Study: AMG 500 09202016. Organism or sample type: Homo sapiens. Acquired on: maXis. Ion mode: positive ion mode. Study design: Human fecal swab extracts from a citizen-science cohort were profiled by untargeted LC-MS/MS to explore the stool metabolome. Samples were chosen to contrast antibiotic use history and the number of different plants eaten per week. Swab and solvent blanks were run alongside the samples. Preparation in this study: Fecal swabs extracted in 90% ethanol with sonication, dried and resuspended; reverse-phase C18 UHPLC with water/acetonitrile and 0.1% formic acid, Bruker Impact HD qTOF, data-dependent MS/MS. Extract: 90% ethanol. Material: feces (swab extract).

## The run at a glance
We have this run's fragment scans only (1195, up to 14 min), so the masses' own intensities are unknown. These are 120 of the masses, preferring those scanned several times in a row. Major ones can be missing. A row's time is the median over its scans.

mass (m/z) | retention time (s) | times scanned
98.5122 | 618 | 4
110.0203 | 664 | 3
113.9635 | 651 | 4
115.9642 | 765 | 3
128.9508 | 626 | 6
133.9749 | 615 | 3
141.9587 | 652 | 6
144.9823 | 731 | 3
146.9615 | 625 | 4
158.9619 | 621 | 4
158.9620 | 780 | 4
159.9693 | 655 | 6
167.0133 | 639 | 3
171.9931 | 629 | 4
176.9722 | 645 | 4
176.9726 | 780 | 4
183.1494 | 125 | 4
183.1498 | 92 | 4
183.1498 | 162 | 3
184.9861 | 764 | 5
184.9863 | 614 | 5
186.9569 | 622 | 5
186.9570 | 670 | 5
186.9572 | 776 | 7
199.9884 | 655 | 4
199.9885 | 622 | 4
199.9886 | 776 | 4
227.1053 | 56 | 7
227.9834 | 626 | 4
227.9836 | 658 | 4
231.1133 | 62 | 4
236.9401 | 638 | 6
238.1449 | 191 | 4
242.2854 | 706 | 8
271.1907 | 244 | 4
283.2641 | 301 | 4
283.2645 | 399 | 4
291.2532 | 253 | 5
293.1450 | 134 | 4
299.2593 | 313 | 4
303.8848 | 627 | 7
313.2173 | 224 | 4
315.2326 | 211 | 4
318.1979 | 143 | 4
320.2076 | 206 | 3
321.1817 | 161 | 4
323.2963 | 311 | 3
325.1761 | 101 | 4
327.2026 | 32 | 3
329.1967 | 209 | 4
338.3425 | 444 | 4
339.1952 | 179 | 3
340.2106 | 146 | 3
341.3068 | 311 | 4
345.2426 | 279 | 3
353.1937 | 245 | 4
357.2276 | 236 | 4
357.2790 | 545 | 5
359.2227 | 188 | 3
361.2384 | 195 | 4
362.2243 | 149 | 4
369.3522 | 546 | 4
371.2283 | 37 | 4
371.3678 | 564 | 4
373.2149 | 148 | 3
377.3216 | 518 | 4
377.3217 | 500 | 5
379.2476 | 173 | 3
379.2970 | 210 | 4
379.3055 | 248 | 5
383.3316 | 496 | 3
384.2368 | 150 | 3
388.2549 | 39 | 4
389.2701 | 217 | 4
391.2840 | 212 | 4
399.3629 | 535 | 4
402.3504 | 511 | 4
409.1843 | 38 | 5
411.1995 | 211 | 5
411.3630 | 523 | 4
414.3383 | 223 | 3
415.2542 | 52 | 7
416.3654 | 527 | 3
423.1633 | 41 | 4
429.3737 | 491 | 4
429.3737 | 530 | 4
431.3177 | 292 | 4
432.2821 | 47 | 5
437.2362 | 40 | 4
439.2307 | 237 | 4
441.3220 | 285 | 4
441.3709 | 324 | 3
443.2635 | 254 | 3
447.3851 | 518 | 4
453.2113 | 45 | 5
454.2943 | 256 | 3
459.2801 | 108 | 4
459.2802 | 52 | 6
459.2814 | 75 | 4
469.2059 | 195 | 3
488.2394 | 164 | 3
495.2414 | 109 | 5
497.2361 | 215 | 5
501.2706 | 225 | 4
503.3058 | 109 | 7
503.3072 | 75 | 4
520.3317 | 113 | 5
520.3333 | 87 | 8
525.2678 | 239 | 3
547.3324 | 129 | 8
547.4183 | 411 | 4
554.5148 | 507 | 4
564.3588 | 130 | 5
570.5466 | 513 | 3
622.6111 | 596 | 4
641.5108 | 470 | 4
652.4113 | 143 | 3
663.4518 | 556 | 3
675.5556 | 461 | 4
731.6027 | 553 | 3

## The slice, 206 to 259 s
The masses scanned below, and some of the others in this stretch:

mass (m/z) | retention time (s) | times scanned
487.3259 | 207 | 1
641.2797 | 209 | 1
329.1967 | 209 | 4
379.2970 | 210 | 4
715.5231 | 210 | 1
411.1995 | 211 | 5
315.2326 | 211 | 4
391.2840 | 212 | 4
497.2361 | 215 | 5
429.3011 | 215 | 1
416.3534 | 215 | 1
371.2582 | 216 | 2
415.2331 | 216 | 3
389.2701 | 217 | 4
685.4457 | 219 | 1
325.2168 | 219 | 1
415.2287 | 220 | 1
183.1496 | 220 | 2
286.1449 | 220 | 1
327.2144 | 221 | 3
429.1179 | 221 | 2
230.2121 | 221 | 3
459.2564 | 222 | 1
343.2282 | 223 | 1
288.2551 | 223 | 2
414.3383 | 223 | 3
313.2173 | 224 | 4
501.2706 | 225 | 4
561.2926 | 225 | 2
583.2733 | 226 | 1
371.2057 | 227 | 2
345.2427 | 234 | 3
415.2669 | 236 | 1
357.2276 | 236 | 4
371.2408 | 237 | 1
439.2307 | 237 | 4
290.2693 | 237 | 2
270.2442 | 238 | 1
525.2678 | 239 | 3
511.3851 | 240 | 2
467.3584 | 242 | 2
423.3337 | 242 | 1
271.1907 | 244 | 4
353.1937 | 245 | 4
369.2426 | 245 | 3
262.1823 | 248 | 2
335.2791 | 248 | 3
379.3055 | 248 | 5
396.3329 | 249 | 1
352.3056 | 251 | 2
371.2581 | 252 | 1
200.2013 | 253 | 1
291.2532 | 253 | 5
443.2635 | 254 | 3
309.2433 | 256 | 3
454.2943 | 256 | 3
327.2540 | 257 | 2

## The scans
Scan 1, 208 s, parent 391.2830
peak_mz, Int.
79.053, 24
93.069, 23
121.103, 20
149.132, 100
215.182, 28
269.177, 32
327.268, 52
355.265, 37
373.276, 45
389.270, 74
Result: Best ion formula, uncertain: C24H39O4+.
Peak assignments: 79.053: C6H7+; 93.069: C7H9+; 149.132: C11H17+; 215.182: C16H23+ (loss of C8H16O4); 269.177: C15H25O4+ (loss of C9H14); 327.268: C23H35O+ (loss of CH2O2 + H2O); 355.265: C24H35O2+ (loss of 2 H2O); 373.276: C24H37O3+ (loss of H2O)

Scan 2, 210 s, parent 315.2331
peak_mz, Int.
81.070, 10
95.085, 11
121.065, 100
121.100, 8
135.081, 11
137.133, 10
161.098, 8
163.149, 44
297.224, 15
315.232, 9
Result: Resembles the [M+H]+ spectrum of Methandrostenolone (CC12C=CC(=O)C=C1CCC1C2CCC2(C)C1CCC2(C)O, m/z 301.2162); the precursor differs by +CH2. 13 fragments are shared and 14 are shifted. That gives C21H30O2 ([M+H]+). Most simply one more CH2 (methylated form or homolog), position undetermined. The formula is firmer than the structure.
Peak assignments: 81.070: C6H9+; 95.085: C7H11+; 121.065: C8H9O+ (loss of C13H22O); 121.100: C9H13+ (loss of C12H18O2); 135.081: C9H11O+ (loss of C12H20O); 137.133: C10H17+ (loss of C11H14O2); 161.098: C11H13O+ (loss of C10H18O); 163.149: C12H19+ (loss of C9H12O2); 297.224: C21H29O+ (loss of H2O); 315.232: C21H31O2+ precursor

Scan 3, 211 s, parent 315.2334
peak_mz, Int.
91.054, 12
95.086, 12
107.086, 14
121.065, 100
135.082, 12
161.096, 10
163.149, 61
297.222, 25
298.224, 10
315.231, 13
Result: Level 3: related to the [M+H]+ ion of Methandrostenolone, CC12C=CC(=O)C=C1CCC1C2CCC2(C)C1CCC2(C)O, with +CH2 (+14.0157 Da). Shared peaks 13, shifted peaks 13. So [M+H]+ of C21H30O2. Likely change: one more CH2 (methylated form or homolog). Treat the relationship as a lead only.
Peak assignments: 91.054: C7H7+; 95.086: C7H11+; 107.086: C8H11+; 121.065: C8H9O+ (loss of C13H22O); 135.082: C9H11O+ (loss of C12H20O); 161.096: C11H13O+ (loss of C10H18O); 163.149: C12H19+ (loss of C9H12O2); 297.222: C21H29O+ (loss of H2O); 315.231: C21H31O2+ precursor

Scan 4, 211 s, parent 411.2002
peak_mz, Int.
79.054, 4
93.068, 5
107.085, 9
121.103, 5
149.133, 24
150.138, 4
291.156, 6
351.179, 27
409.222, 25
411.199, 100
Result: Ion C19H32NaO8+, likely [M+Na]+ of C19H32O8; structure open. Likely class: Carboxylic acids and derivatives.
Peak assignments: 79.054: C6H7+; 107.085: C8H11+; 149.133: C11H17+; 291.156: C15H24NaO4+ (loss of C4H8O4); 351.179: C17H28NaO6+ (loss of C2H4O2); 411.199: C19H32NaO8+ precursor

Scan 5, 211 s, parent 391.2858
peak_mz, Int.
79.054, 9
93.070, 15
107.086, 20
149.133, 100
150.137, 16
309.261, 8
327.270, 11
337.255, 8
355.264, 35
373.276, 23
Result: Ion C24H39O4+, likely [M+H]+ of C24H38O4; structure open. Likely class: Steroids and steroid derivatives.
Peak assignments: 79.054: C6H7+; 93.070: C7H9+; 107.086: C8H11+; 149.133: C11H17+; 309.261: C23H33+; 327.270: C23H35O+ (loss of CH2O2 + H2O); 337.255: C24H33O+ (loss of 3 H2O); 355.264: C24H35O2+ (loss of 2 H2O); 373.276: C24H37O3+ (loss of H2O)
Possible structures for C24H38O4 [M+H]+ (probability): 12-Ketolithocholic acid, CC(CCC(=O)O)C1CCC2C3CCC4CC(O)CCC4(C)C3CC(=O)C12C: 0.21; 3beta-Hydroxy-11-oxo-5beta-cholan-24-oic Acid, CC(CCC(=O)O)C1CCC2C3CCC4CC(O)CCC4(C)C3C(=O)CC12C: 0.06; 3a,7k-chenodeoxy-cholic-acid, CC(CCC(=O)O)C1CCC2C3C(=O)CC4CC(O)CCC4(C)C3CCC12C: 0.06; 7beta-Hydroxy-12-oxo-5beta-cholan-24-oic Acid, CC(CCC(=O)O)C1CCC2C3C(O)CC4CCCCC4(C)C3CC(=O)C12C: 0.03; something else: 0.64

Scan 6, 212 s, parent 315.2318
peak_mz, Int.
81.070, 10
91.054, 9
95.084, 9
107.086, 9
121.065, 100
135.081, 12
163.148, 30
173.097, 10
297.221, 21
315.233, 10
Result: Ion C21H31O2+, likely [M+H]+ of C21H30O2; structure open.
Peak assignments: 81.070: C6H9+; 91.054: C7H7+; 107.086: C8H11+; 121.065: C8H9O+ (loss of C13H22O); 135.081: C9H11O+ (loss of C12H20O); 163.148: C12H19+ (loss of C9H12O2); 173.097: C12H13O+ (loss of C9H18O); 297.221: C21H29O+ (loss of H2O); 315.233: C21H31O2+ precursor
Possible structures for C21H30O2 [M+H]+ (probability): CC(O)C1CCC2C3CCC4=CC(=O)C=CC4(C)C3CCC12C (in silico): 0.11; CCC1(O)CCC2C3CCC4=CC(=O)C=CC4(C)C3CCC21C: 0.06; something else: 0.83

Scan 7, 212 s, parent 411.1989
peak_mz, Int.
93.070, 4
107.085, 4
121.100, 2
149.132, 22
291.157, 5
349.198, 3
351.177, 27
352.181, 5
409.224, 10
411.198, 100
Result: Ion C19H32NaO8+, likely [M+Na]+ of C19H32O8; structure open.
Peak assignments: 93.070: C7H9+; 107.085: C8H11+; 349.198: C18H30NaO5+ (loss of CH2O3); 351.177: C17H28NaO6+ (loss of C2H4O2); 411.198: C19H32NaO8+ precursor

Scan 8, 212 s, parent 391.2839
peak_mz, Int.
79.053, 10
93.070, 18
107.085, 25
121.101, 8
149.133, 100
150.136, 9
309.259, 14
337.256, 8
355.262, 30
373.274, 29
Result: Ion C24H39O4+, likely [M+H]+ of C24H38O4; structure open. Likely class: Steroids and steroid derivatives.
Peak assignments: 79.053: C6H7+; 93.070: C7H9+; 107.085: C8H11+; 121.101: C9H13+; 149.133: C11H17+; 309.259: C23H33+; 337.256: C24H33O+ (loss of 3 H2O); 355.262: C24H35O2+ (loss of 2 H2O); 373.274: C24H37O3+ (loss of H2O)
Possible structures for C24H38O4 [M+H]+ (probability): 12-Ketolithocholic acid, CC(CCC(=O)O)C1CCC2C3CCC4CC(O)CCC4(C)C3CC(=O)C12C: 0.20; 3beta-Hydroxy-11-oxo-5beta-cholan-24-oic Acid, CC(CCC(=O)O)C1CCC2C3CCC4CC(O)CCC4(C)C3C(=O)CC12C: 0.06; 3a,7k-chenodeoxy-cholic-acid, CC(CCC(=O)O)C1CCC2C3C(=O)CC4CC(O)CCC4(C)C3CCC12C: 0.06; 7beta-Hydroxy-12-oxo-5beta-cholan-24-oic Acid, CC(CCC(=O)O)C1CCC2C3C(O)CC4CCCCC4(C)C3CC(=O)C12C: 0.03; something else: 0.65

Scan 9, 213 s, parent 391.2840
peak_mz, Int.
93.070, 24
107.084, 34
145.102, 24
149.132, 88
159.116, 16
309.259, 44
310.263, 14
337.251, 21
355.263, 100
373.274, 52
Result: Ion C24H39O4+, likely [M+H]+ of C24H38O4; structure open.
Peak assignments: 93.070: C7H9+; 107.084: C8H11+; 145.102: C11H13+; 149.132: C11H17+; 159.116: C12H15+; 309.259: C23H33+; 337.251: C24H33O+ (loss of 3 H2O); 355.263: C24H35O2+ (loss of 2 H2O); 373.274: C24H37O3+ (loss of H2O)
Possible structures for C24H38O4 [M+H]+ (probability): 12-Ketolithocholic acid, CC(CCC(=O)O)C1CCC2C3CCC4CC(O)CCC4(C)C3CC(=O)C12C: 0.21; 3beta-Hydroxy-11-oxo-5beta-cholan-24-oic Acid, CC(CCC(=O)O)C1CCC2C3CCC4CC(O)CCC4(C)C3C(=O)CC12C: 0.06; 3a,7k-chenodeoxy-cholic-acid, CC(CCC(=O)O)C1CCC2C3C(=O)CC4CC(O)CCC4(C)C3CCC12C: 0.06; 7beta-Hydroxy-12-oxo-5beta-cholan-24-oic Acid, CC(CCC(=O)O)C1CCC2C3C(O)CC4CCCCC4(C)C3CC(=O)C12C: 0.03; something else: 0.64

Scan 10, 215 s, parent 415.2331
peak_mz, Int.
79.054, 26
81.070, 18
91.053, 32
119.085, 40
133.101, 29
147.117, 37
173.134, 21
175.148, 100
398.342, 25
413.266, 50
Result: Ion C21H35O8+, likely [M+H]+ of C21H34O8; structure open.
Peak assignments: 79.054: C6H7+; 81.070: C6H9+; 91.053: C7H7+; 119.085: C9H11+; 133.101: C10H13+; 147.117: C11H15+; 173.134: C13H17+; 175.148: C13H19+

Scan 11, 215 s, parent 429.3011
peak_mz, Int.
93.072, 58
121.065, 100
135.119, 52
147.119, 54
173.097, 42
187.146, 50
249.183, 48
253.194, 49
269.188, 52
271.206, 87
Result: Best ion formula, uncertain: C27H41O4+.
Peak assignments: 93.072: C7H9+; 121.065: C8H9O+; 173.097: C12H13O+; 249.183: C16H25O2+ (loss of C11H16O2); 253.194: C19H25+ (loss of C8H16O4); 269.188: C19H25O+ (loss of C8H16O3); 271.206: C19H27O+ (loss of C8H14O3)

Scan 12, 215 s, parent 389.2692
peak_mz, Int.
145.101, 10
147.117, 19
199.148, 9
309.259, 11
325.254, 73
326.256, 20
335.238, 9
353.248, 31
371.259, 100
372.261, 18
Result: [M+H]+ of C24H36O4; a weak lead is 3,12-Diketocholanic acid, CC(CCC(=O)O)C1CCC2C3CCC4CC(=O)CCC4(C)C3CC(=O)C12C or something close to it. Likely class: Steroids and steroid derivatives.
Peak assignments: 145.101: C11H13+; 147.117: C11H15+; 199.148: C15H19+ (loss of C9H18O4); 309.259: C23H33+ (loss of CH4O4); 325.254: C23H33O+ (loss of CH2O2 + H2O); 335.238: C24H31O+ (loss of 3 H2O); 353.248: C24H33O2+ (loss of 2 H2O); 371.259: C24H35O3+ (loss of H2O)
Possible structures for C24H36O4 [M+H]+ (probability): 3,12-Diketocholanic acid, CC(CCC(=O)O)C1CCC2C3CCC4CC(=O)CCC4(C)C3CC(=O)C12C: 0.32; 7,12-Dioxo-5beta-cholan-24-oic acid, CC(CCC(=O)O)C1CCC2C3C(=O)CC4CCCCC4(C)C3CC(=O)C12C: 0.05; something else: 0.63

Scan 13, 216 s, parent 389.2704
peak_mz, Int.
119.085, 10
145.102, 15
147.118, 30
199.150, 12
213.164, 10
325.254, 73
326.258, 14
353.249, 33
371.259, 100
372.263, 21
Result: Ion formula C24H37O4+; adduct and structure open. Likely class: Steroids and steroid derivatives.
Peak assignments: 119.085: C9H11+; 145.102: C11H13+; 147.118: C11H15+; 199.150: C15H19+ (loss of C9H18O4); 213.164: C16H21+ (loss of C8H16O4); 325.254: C23H33O+ (loss of CH2O2 + H2O); 353.249: C24H33O2+ (loss of 2 H2O); 371.259: C24H35O3+ (loss of H2O)

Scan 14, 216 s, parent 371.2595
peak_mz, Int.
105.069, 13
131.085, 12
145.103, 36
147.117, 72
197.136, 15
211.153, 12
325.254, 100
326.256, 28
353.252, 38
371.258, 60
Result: Elutes with scan 12, and together they fit one molecule, C24H36O4, as [M+H]+ there and [M+H-H2O]+ here. That would make the ion C24H35O3+.
Peak assignments: 105.069: C8H9+; 131.085: C10H11+; 145.103: C11H13+; 147.117: C11H15+; 325.254: C23H33O+ (loss of CH2O2); 371.258: C24H35O3+ precursor
Possible structures for C24H34O3 [M+H]+ (probability): CC(CCC(=O)O)C1CCC2C3C=CC4C=CCCC4(C)C3CC(=O)C12C (in silico): 0.10; 3-Oxo-5beta-chola-8(14),11-dien-24-oic Acid, CC(CCC(=O)O)C1CCC2=C3CCC4CC(=O)CCC4(C)C3C=CC21C: 0.04; something else: 0.86

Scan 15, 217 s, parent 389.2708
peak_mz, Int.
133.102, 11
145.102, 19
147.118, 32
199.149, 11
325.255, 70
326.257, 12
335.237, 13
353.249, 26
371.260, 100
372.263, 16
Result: Ion formula C24H37O4+; adduct and structure open.
Peak assignments: 133.102: C10H13+; 145.102: C11H13+; 147.118: C11H15+; 199.149: C15H19+ (loss of C9H18O4); 325.255: C23H33O+ (loss of CH2O2 + H2O); 335.237: C24H31O+ (loss of 3 H2O); 353.249: C24H33O2+ (loss of 2 H2O); 371.260: C24H35O3+ (loss of H2O)

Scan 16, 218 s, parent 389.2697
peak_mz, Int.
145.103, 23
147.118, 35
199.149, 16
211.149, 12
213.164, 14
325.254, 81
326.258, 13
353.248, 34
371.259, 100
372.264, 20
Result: Ion formula C24H37O4+; adduct and structure open. Likely class: Steroids and steroid derivatives.
Peak assignments: 145.103: C11H13+; 147.118: C11H15+; 199.149: C15H19+ (loss of C9H18O4); 211.149: C16H19+ (loss of C8H18O4); 213.164: C16H21+ (loss of C8H16O4); 325.254: C23H33O+ (loss of CH2O2 + H2O); 353.248: C24H33O2+ (loss of 2 H2O); 371.259: C24H35O3+ (loss of H2O)

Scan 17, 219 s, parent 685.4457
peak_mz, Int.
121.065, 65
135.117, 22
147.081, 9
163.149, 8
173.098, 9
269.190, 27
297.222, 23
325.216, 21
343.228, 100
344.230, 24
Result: Ion formula C44H61O6+; adduct and structure open.
Peak assignments: 121.065: C8H9O+; 135.117: C10H15+; 147.081: C10H11O+; 163.149: C12H19+; 173.098: C12H13O+; 269.190: C19H25O+; 297.222: C21H29O+; 325.216: C22H29O2+; 343.228: C22H31O3+

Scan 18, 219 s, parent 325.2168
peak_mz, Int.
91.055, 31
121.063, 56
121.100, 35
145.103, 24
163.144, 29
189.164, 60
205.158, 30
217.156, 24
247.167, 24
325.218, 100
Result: Best ion formula, uncertain: C22H29O2+.

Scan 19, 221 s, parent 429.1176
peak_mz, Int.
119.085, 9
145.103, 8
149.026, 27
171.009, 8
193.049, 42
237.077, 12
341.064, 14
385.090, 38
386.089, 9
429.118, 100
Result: Best ion formula, uncertain: C22H21O9+.
Peak assignments: 119.085: C9H11+; 193.049: C10H9O4+; 237.077: C12H13O5+ (loss of C10H8O4); 341.064: C18H13O7+ (loss of C4H8O2); 385.090: C20H17O8+ (loss of C2H4O); 429.118: C22H21O9+ precursor

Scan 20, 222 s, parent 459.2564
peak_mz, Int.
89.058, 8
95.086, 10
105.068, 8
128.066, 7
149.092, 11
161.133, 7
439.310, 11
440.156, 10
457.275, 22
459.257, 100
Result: Low-mass fragments fit 89.058 C4H9O2+. Possible markers: 89.058 (polyethylene glycol unit).

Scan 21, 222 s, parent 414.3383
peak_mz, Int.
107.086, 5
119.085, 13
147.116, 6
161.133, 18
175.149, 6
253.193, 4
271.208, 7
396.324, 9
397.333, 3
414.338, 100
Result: Ion C27H44NO2+, likely [M+H]+ of C27H43NO2; structure open.
Peak assignments: 107.086: C8H11+; 119.085: C9H11+; 147.116: C11H15+; 161.133: C12H17+; 175.149: C13H19+; 253.193: C19H25+ (loss of C8H19NO2); 271.208: C19H27O+ (loss of C8H17NO); 396.324: C27H42NO+ (loss of H2O); 414.338: C27H44NO2+ precursor
Possible structures for C27H43NO2 [M+H]+ (probability): CC1CCC2(NC1)OC1CC3C4C=CC5CC(O)CCC5(C)C4CCC3(C)C1C2C: 0.26; CC1CCC2(NC1)OC1CC3C4CCC5CCC=C(O)C5(C)C4CCC3(C)C1C2C: 0.11; something else: 0.63

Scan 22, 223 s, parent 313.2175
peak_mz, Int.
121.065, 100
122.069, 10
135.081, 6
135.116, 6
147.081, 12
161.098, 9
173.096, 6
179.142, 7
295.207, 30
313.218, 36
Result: Ion C21H29O2+, likely [M+H]+ of C21H28O2; structure open.
Peak assignments: 121.065: C8H9O+ (loss of C13H20O); 135.081: C9H11O+ (loss of C12H18O); 135.116: C10H15+ (loss of C11H14O2); 147.081: C10H11O+ (loss of C11H18O); 161.098: C11H13O+ (loss of C10H16O); 173.096: C12H13O+ (loss of C9H16O); 179.142: C12H19O+ (loss of C9H10O); 295.207: C21H27O+ (loss of H2O); 313.218: C21H29O2+ precursor
Possible structures for C21H28O2 [M+H]+ (probability): Delta(1)-progesterone, CC(=O)C1CCC2C3CCC4=CC(=O)C=CC4(C)C3CCC12C: 0.48; CCCC12CCC3C(CCC4=CC(=O)C=CC43C)C1CCC2=O: 0.05; 18-hydroxypregna-1,4,20-trien-3-one, C=CC1CCC2C3CCC4=CC(=O)C=CC4(C)C3CCC12CO: 0.05; something else: 0.42

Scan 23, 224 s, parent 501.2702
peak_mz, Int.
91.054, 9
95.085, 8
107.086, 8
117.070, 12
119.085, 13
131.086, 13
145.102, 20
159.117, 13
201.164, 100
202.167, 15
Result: Ion C25H41O10+, likely [M+H]+ of C25H40O10; structure open.
Peak assignments: 91.054: C7H7+; 95.085: C7H11+; 107.086: C8H11+; 117.070: C9H9+; 119.085: C9H11+; 131.086: C10H11+; 145.102: C11H13+; 159.117: C12H15+; 201.164: C15H21+

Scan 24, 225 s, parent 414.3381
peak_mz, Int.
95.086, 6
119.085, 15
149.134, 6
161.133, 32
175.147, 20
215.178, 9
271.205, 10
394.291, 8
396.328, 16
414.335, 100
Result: Ion C27H44NO2+, likely [M+H]+ of C27H43NO2; structure open.
Peak assignments: 95.086: C7H11+; 119.085: C9H11+; 149.134: C11H17+; 161.133: C12H17+; 175.147: C13H19+; 215.178: C16H23+ (loss of C11H21NO2); 271.205: C19H27O+ (loss of C8H17NO); 396.328: C27H42NO+ (loss of H2O); 414.335: C27H44NO2+ precursor
Possible structures for C27H43NO2 [M+H]+ (probability): CC1CCC2(NC1)OC1CC3C4CCC5C=C(O)CCC5(C)C4CCC3(C)C1C2C (in silico): 0.10; CC1CCC2(NC1)OC1CC3C4CCC5CCC=C(O)C5(C)C4CCC3(C)C1C2C: 0.07; something else: 0.83

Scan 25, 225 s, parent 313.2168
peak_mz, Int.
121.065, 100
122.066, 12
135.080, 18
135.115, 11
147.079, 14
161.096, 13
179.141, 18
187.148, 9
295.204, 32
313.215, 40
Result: Ion C21H29O2+, likely [M+H]+ of C21H28O2; structure open.
Peak assignments: 121.065: C8H9O+ (loss of C13H20O); 135.080: C9H11O+ (loss of C12H18O); 147.079: C10H11O+ (loss of C11H18O); 161.096: C11H13O+ (loss of C10H16O); 179.141: C12H19O+ (loss of C9H10O); 187.148: C14H19+ (loss of C7H10O2); 295.204: C21H27O+ (loss of H2O); 313.215: C21H29O2+ precursor
Possible structures for C21H28O2 [M+H]+ (probability): Delta(1)-progesterone, CC(=O)C1CCC2C3CCC4=CC(=O)C=CC4(C)C3CCC12C: 0.48; CCCC12CCC3C(CCC4=CC(=O)C=CC43C)C1CCC2=O: 0.05; 18-hydroxypregna-1,4,20-trien-3-one, C=CC1CCC2C3CCC4=CC(=O)C=CC4(C)C3CCC12CO: 0.05; something else: 0.42

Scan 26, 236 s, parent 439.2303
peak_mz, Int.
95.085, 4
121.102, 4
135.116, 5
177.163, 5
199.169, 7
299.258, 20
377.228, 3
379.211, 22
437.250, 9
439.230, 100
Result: Ion C21H36NaO8+, likely [M+Na]+ of C21H36O8; structure open.
Peak assignments: 95.085: C7H11+; 121.102: C9H13+; 199.169: C12H23O2+; 299.258: C18H35O3+ (loss of C3HNaO5); 377.228: C20H34NaO5+ (loss of CH2O3); 379.211: C19H32NaO6+ (loss of C2H4O2); 439.230: C21H36NaO8+ precursor

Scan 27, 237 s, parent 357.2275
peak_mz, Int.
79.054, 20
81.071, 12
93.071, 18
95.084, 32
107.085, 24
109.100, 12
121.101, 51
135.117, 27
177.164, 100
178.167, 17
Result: Ion C19H33O6+, likely [M+H]+ of C19H32O6; structure open.
Peak assignments: 79.054: C6H7+; 81.071: C6H9+; 93.071: C7H9+; 95.084: C7H11+; 107.085: C8H11+; 109.100: C8H13+; 121.101: C9H13+; 135.117: C10H15+; 177.164: C13H21+ (loss of C6H12O6)

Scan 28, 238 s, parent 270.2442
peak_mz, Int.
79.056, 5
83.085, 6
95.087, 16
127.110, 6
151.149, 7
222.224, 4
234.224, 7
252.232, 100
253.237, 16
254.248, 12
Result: Ion C16H32NO2+, likely [M+H]+ of C16H31NO2; structure open.
Peak assignments: 79.056: C6H7+; 83.085: C6H11+ (loss of C10H21NO2); 95.087: C7H11+ (loss of C9H21NO2); 151.149: C11H19+ (loss of C5H13NO2); 222.224: C15H28N+ (loss of CH4O2); 234.224: C16H28N+ (loss of 2 H2O); 252.232: C16H30NO+ (loss of H2O)

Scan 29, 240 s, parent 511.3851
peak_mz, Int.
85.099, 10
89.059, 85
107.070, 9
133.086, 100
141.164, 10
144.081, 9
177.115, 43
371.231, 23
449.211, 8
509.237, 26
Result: Ion C26H55O9+, likely [M+H]+ of C26H54O9; structure open.
Peak assignments: 85.099: C6H13+; 89.059: C4H9O2+; 107.070: C4H11O3+; 133.086: C6H13O3+; 141.164: C10H21+; 371.231: C16H35O9+ (loss of C10H20)

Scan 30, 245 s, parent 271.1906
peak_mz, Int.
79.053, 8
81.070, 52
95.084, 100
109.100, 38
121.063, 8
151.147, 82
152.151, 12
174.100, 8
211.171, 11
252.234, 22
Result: Ion C15H27O4+, likely [M+H]+ of C15H26O4; structure open.
Peak assignments: 79.053: C6H7+ (loss of C9H20O4); 81.070: C6H9+ (loss of C9H18O4); 95.084: C7H11+ (loss of C8H16O4); 109.100: C8H13+ (loss of C7H14O4); 151.147: C11H19+ (loss of C4H8O4); 211.171: C13H23O2+ (loss of C2H4O2)
Possible structures for C15H26O4 [M+H]+ (probability): [(Z)-2-acetyloxyundec-5-enyl] acetate, CCCCCC=CCCC(COC(C)=O)OC(C)=O: 0.08; CC(=O)OCCC1C(C)(C)CCCC1(C)OC(C)=O: 0.04; CCCCCC=CCC(CCOC(C)=O)OC(C)=O (in silico): 0.03; something else: 0.85

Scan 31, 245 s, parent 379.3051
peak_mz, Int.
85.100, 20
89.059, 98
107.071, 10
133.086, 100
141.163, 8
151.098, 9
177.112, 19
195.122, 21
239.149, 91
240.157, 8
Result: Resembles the [M+H]+ spectrum of Laureth-5 (CCCCCCCCCCCCOCCOCCOCCOCCOCCO, m/z 407.3367); the precursor differs by -C2H4. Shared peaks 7, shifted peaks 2. Ion C20H43O6+, neutral C20H42O6. Likely change: C2H4 fewer (chain two carbons shorter). The link is tentative.
Peak assignments: 85.100: C6H13+; 89.059: C4H9O2+; 133.086: C6H13O3+; 141.163: C10H21+; 151.098: C6H15O4+; 177.112: C8H17O4+; 195.122: C8H19O5+ (loss of C12H24O); 239.149: C10H23O6+ (loss of C10H20)

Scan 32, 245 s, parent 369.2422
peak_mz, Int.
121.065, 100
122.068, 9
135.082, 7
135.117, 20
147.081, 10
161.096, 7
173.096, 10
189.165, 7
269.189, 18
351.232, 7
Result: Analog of testolactone (CC12CCC3C(CC=C4CC(=O)C=CC43C)C1CCC(=O)O2); mass difference +68.0626, +C5H8. 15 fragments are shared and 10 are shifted. Likely C24H32O3, observed as [M+H]+. The link is tentative.
Peak assignments: 121.065: C8H9O+; 135.082: C9H11O+; 147.081: C10H11O+; 161.096: C11H13O+; 173.096: C12H13O+ (loss of C12H20O2); 189.165: C14H21+ (loss of C10H12O3); 269.189: C19H25O+ (loss of C5H8O2); 351.232: C24H31O2+ (loss of H2O)

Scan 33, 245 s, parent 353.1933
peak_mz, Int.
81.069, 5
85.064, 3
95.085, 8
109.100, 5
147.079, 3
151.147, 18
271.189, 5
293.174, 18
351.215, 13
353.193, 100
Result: Ion C17H30NaO6+, likely [M+Na]+ of C17H30O6; structure open.
Peak assignments: 85.064: C5H9O+; 353.193: C17H30NaO6+ precursor
Possible structures for C17H30O6 [M+Na]+ (probability): (3,7-diacetyloxy-2,8-dimethylnonan-5-yl) acetate, CC(=O)OC(CC(OC(C)=O)C(C)C)CC(OC(C)=O)C(C)C: 0.11; 2,2-bis(acetyloxymethyl)nonyl acetate, CCCCCCCC(COC(C)=O)(COC(C)=O)COC(C)=O: 0.11; something else: 0.78

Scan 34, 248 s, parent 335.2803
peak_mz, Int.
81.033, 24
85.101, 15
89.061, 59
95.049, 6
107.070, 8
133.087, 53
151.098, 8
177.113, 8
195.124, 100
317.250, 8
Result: [M+H]+ of C18H38O5; a weak lead is 2-[2-[2-(2-decoxyethoxy)ethoxy]ethoxy]ethanol, CCCCCCCCCCOCCOCCOCCOCCO or something close to it. Likely class: Organooxygen compounds.
Peak assignments: 81.033: C5H5O+; 85.101: C6H13+; 95.049: C6H7O+; 107.070: C4H11O3+; 151.098: C6H15O4+ (loss of C12H24O); 195.124: C8H19O5+ (loss of C10H20)

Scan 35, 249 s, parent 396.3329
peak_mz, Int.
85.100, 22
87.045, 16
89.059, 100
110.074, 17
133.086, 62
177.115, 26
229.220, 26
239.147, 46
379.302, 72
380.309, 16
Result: Comes out with scan 31, and the two masses fit one molecule, C20H42O6, as [M+H]+ there and [M+NH4]+ here. The ion is then C20H46NO6+.
Peak assignments: 85.100: C6H13+; 87.045: C4H7O2+; 89.059: C4H9O2+; 133.086: C6H13O3+; 239.147: C10H23O6+ (loss of C10H23N); 379.302: C20H43O6+ (loss of NH3)
Possible structures for C20H42O6 [M+NH4]+ (probability): 2-[2-[2-[2-(2-decoxyethoxy)ethoxy]ethoxy]ethoxy]ethanol, CCCCCCCCCCOCCOCCOCCOCCOCCO: 0.38; CC(C)CCCCCCCOCCOCCOCCOCCOCCO: 0.05; something else: 0.57

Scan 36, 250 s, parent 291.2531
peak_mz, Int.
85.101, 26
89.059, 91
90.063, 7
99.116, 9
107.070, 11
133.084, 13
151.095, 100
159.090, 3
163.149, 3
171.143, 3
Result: Ion C16H35O4+, likely [M+H]+ of C16H34O4; structure open.
Peak assignments: 85.101: C6H13+; 99.116: C7H15+ (loss of C9H20O4); 107.070: C4H11O3+ (loss of C12H24O); 151.095: C6H15O4+ (loss of C10H20)

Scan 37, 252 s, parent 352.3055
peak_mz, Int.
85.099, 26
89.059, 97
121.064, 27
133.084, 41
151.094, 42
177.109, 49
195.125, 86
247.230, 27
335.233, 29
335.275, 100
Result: Comes out with scan 34, and the two masses fit one molecule, C18H38O5, as [M+H]+ there and [M+NH4]+ here. The ion is then C18H42NO5+.

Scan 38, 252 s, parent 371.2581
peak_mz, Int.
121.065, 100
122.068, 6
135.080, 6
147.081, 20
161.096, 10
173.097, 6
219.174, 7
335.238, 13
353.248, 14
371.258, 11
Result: [M+H]+ of C24H34O3; best candidate, uncertain: 3-Oxochola-1,4-dien-24-oic Acid, CC(CCC(=O)O)C1CCC2C3CCC4=CC(=O)C=CC4(C)C3CCC12C. Likely class: Steroids and steroid derivatives.
Peak assignments: 121.065: C8H9O+; 135.080: C9H11O+; 147.081: C10H11O+; 161.096: C11H13O+; 173.097: C12H13O+ (loss of C12H22O2); 219.174: C15H23O+ (loss of C9H12O2); 335.238: C24H31O+ (loss of 2 H2O); 353.248: C24H33O2+ (loss of H2O); 371.258: C24H35O3+ precursor
Possible structures for C24H34O3 [M+H]+ (probability): 3-Oxochola-1,4-dien-24-oic Acid, CC(CCC(=O)O)C1CCC2C3CCC4=CC(=O)C=CC4(C)C3CCC12C: 0.63; something else: 0.37

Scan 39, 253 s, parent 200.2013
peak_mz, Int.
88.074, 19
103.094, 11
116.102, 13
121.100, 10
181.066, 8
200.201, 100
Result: Best ion formula, uncertain: C12H26NO+.

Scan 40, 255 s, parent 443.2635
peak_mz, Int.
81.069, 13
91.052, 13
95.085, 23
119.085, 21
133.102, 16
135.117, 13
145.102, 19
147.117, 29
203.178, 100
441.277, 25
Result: Best ion formula, uncertain: C23H39O8+.
Peak assignments: 81.069: C6H9+; 95.085: C7H11+; 119.085: C9H11+; 133.102: C10H13+; 135.117: C10H15+; 145.102: C11H13+; 147.117: C11H15+; 203.178: C15H23+
Possible structures for C23H38O8 [M+H]+ (probability): Cochliobolin E, CC(=O)OCC1C2C(COC3OC(CO)C(O)C(O)C3O)=C(C)C1(C)CCC2C(C)C: 0.11; something else: 0.89

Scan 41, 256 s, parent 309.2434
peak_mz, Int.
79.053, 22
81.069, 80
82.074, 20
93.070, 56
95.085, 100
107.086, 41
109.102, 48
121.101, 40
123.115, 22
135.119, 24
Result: A weak lead: MG 16:2, C19H34O4, [M+H-H2O]+.
Peak assignments: 79.053: C6H7+; 81.069: C6H9+; 93.070: C7H9+; 95.085: C7H11+; 107.086: C8H11+; 109.102: C8H13+; 121.101: C9H13+ (loss of C10H20O3); 123.115: C9H15+ (loss of C10H18O3)

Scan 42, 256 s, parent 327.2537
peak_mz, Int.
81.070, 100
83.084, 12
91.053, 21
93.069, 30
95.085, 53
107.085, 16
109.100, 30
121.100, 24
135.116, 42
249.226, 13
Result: Appears at about the same time as scan 41, and together they fit one molecule, C19H34O4, as [M+H-H2O]+ there and [M+H]+ here. The ion is then C19H35O4+.
Peak assignments: 81.070: C6H9+; 83.084: C6H11+; 91.053: C7H7+; 93.069: C7H9+; 95.085: C7H11+; 107.085: C8H11+; 109.100: C8H13+; 121.100: C9H13+; 135.116: C10H15+ (loss of C9H20O4)

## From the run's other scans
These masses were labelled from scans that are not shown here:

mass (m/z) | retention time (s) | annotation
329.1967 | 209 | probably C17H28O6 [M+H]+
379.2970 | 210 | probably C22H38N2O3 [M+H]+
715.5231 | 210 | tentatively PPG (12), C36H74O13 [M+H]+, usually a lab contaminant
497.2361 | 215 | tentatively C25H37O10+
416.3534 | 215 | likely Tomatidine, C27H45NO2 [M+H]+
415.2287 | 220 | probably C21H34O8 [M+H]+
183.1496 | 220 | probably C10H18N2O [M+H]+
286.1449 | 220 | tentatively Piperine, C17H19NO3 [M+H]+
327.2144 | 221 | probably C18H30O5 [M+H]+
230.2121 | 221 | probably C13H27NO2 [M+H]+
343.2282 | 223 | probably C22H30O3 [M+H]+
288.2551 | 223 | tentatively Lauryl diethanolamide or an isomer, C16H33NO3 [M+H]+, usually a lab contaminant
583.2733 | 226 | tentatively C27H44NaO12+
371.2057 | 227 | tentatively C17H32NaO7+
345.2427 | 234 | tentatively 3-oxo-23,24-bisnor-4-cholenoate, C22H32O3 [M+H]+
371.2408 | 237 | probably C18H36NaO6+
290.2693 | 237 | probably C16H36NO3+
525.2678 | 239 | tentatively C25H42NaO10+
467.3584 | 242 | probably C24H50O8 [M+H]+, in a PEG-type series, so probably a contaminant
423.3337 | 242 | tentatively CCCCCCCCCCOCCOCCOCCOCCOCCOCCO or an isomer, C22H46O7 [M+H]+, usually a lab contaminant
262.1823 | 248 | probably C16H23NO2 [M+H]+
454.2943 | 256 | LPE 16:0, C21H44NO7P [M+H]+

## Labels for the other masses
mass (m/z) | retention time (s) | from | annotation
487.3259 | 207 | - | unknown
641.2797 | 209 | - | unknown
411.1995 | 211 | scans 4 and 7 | probably C19H32O8 [M+Na]+
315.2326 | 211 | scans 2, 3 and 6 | probably C21H30O2 [M+H]+
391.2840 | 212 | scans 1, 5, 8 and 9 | probably C24H38O4 [M+H]+
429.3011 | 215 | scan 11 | tentatively C27H41O4+
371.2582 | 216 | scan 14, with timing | probably [M+H-H2O]+ of the molecule that gives 389.2701 (tentatively 3,12-Diketocholanic acid or an isomer)
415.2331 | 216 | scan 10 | probably C21H34O8 [M+H]+
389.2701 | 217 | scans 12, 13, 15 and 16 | tentatively 3,12-Diketocholanic acid or an isomer, C24H36O4 [M+H]+
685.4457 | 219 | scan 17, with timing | probably [2M+H]+ of the molecule that gives 343.2282 (C22H30O3)
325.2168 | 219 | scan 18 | tentatively C22H29O2+
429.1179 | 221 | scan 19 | tentatively C22H21O9+
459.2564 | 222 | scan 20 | unknown
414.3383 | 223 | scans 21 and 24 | probably C27H43NO2 [M+H]+
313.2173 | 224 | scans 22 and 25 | probably C21H28O2 [M+H]+
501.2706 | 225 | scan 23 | probably C25H40O10 [M+H]+
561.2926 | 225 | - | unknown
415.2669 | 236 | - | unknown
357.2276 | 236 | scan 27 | probably C19H32O6 [M+H]+
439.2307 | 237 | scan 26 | probably C21H36O8 [M+Na]+
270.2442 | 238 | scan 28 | probably C16H31NO2 [M+H]+
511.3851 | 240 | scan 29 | probably C26H54O9 [M+H]+, in a PEG-type series, so probably a contaminant
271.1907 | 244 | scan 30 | probably C15H26O4 [M+H]+
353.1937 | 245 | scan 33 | probably C17H30O6 [M+Na]+
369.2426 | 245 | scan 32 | probably C24H32O3 [M+H]+
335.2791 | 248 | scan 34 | tentatively 2-[2-[2-(2-decoxyethoxy)ethoxy]ethoxy]ethanol or an isomer, C18H38O5 [M+H]+, usually a lab contaminant
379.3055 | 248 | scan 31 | probably C20H42O6 [M+H]+, in a PEG-type series, so probably a contaminant
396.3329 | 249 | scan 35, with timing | probably [M+NH4]+ of the molecule that gives 379.3055 (C20H42O6), in a PEG-type series, so probably a contaminant
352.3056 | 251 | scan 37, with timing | probably [M+NH4]+ of the molecule that gives 335.2791 (C18H38O5), usually a lab contaminant
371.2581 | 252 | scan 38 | tentatively 3-Oxochola-1,4-dien-24-oic Acid, C24H34O3 [M+H]+
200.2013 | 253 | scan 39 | tentatively C12H26NO+
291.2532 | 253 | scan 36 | probably C16H34O4 [M+H]+, in a PEG-type series, so probably a contaminant
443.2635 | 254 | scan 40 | tentatively C23H39O8+
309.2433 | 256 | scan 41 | tentatively MG 16:2, C19H34O4 [M+H-H2O]+
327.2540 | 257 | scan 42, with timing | probably [M+H]+ of the molecule that gives 309.2433 (tentatively MG 16:2)

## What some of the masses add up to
- At 217 s, 2 masses probably come from one molecule, tentatively 3,12-Diketocholanic acid or an isomer (C24H36O4): 389.2701 [M+H]+ and 371.2582 [M+H-H2O]+.
- At 223 s, 2 masses probably come from one molecule, C22H30O3: 343.2282 [M+H]+ and 685.4457 [2M+H]+.
- At 248 s, 2 masses probably come from one molecule, tentatively 2-[2-[2-(2-decoxyethoxy)ethoxy]ethoxy]ethanol or an isomer (C18H38O5), usually a lab contaminant: 335.2791 [M+H]+ and 352.3056 [M+NH4]+.
- At 248 s, 2 masses probably come from one molecule, C20H42O6, in a PEG-type series, so probably a contaminant: 379.3055 [M+H]+ and 396.3329 [M+NH4]+.
- At 256 s, 2 masses probably come from one molecule, tentatively MG 16:2 (C19H34O4): 309.2433 [M+H-H2O]+ and 327.2540 [M+H]+.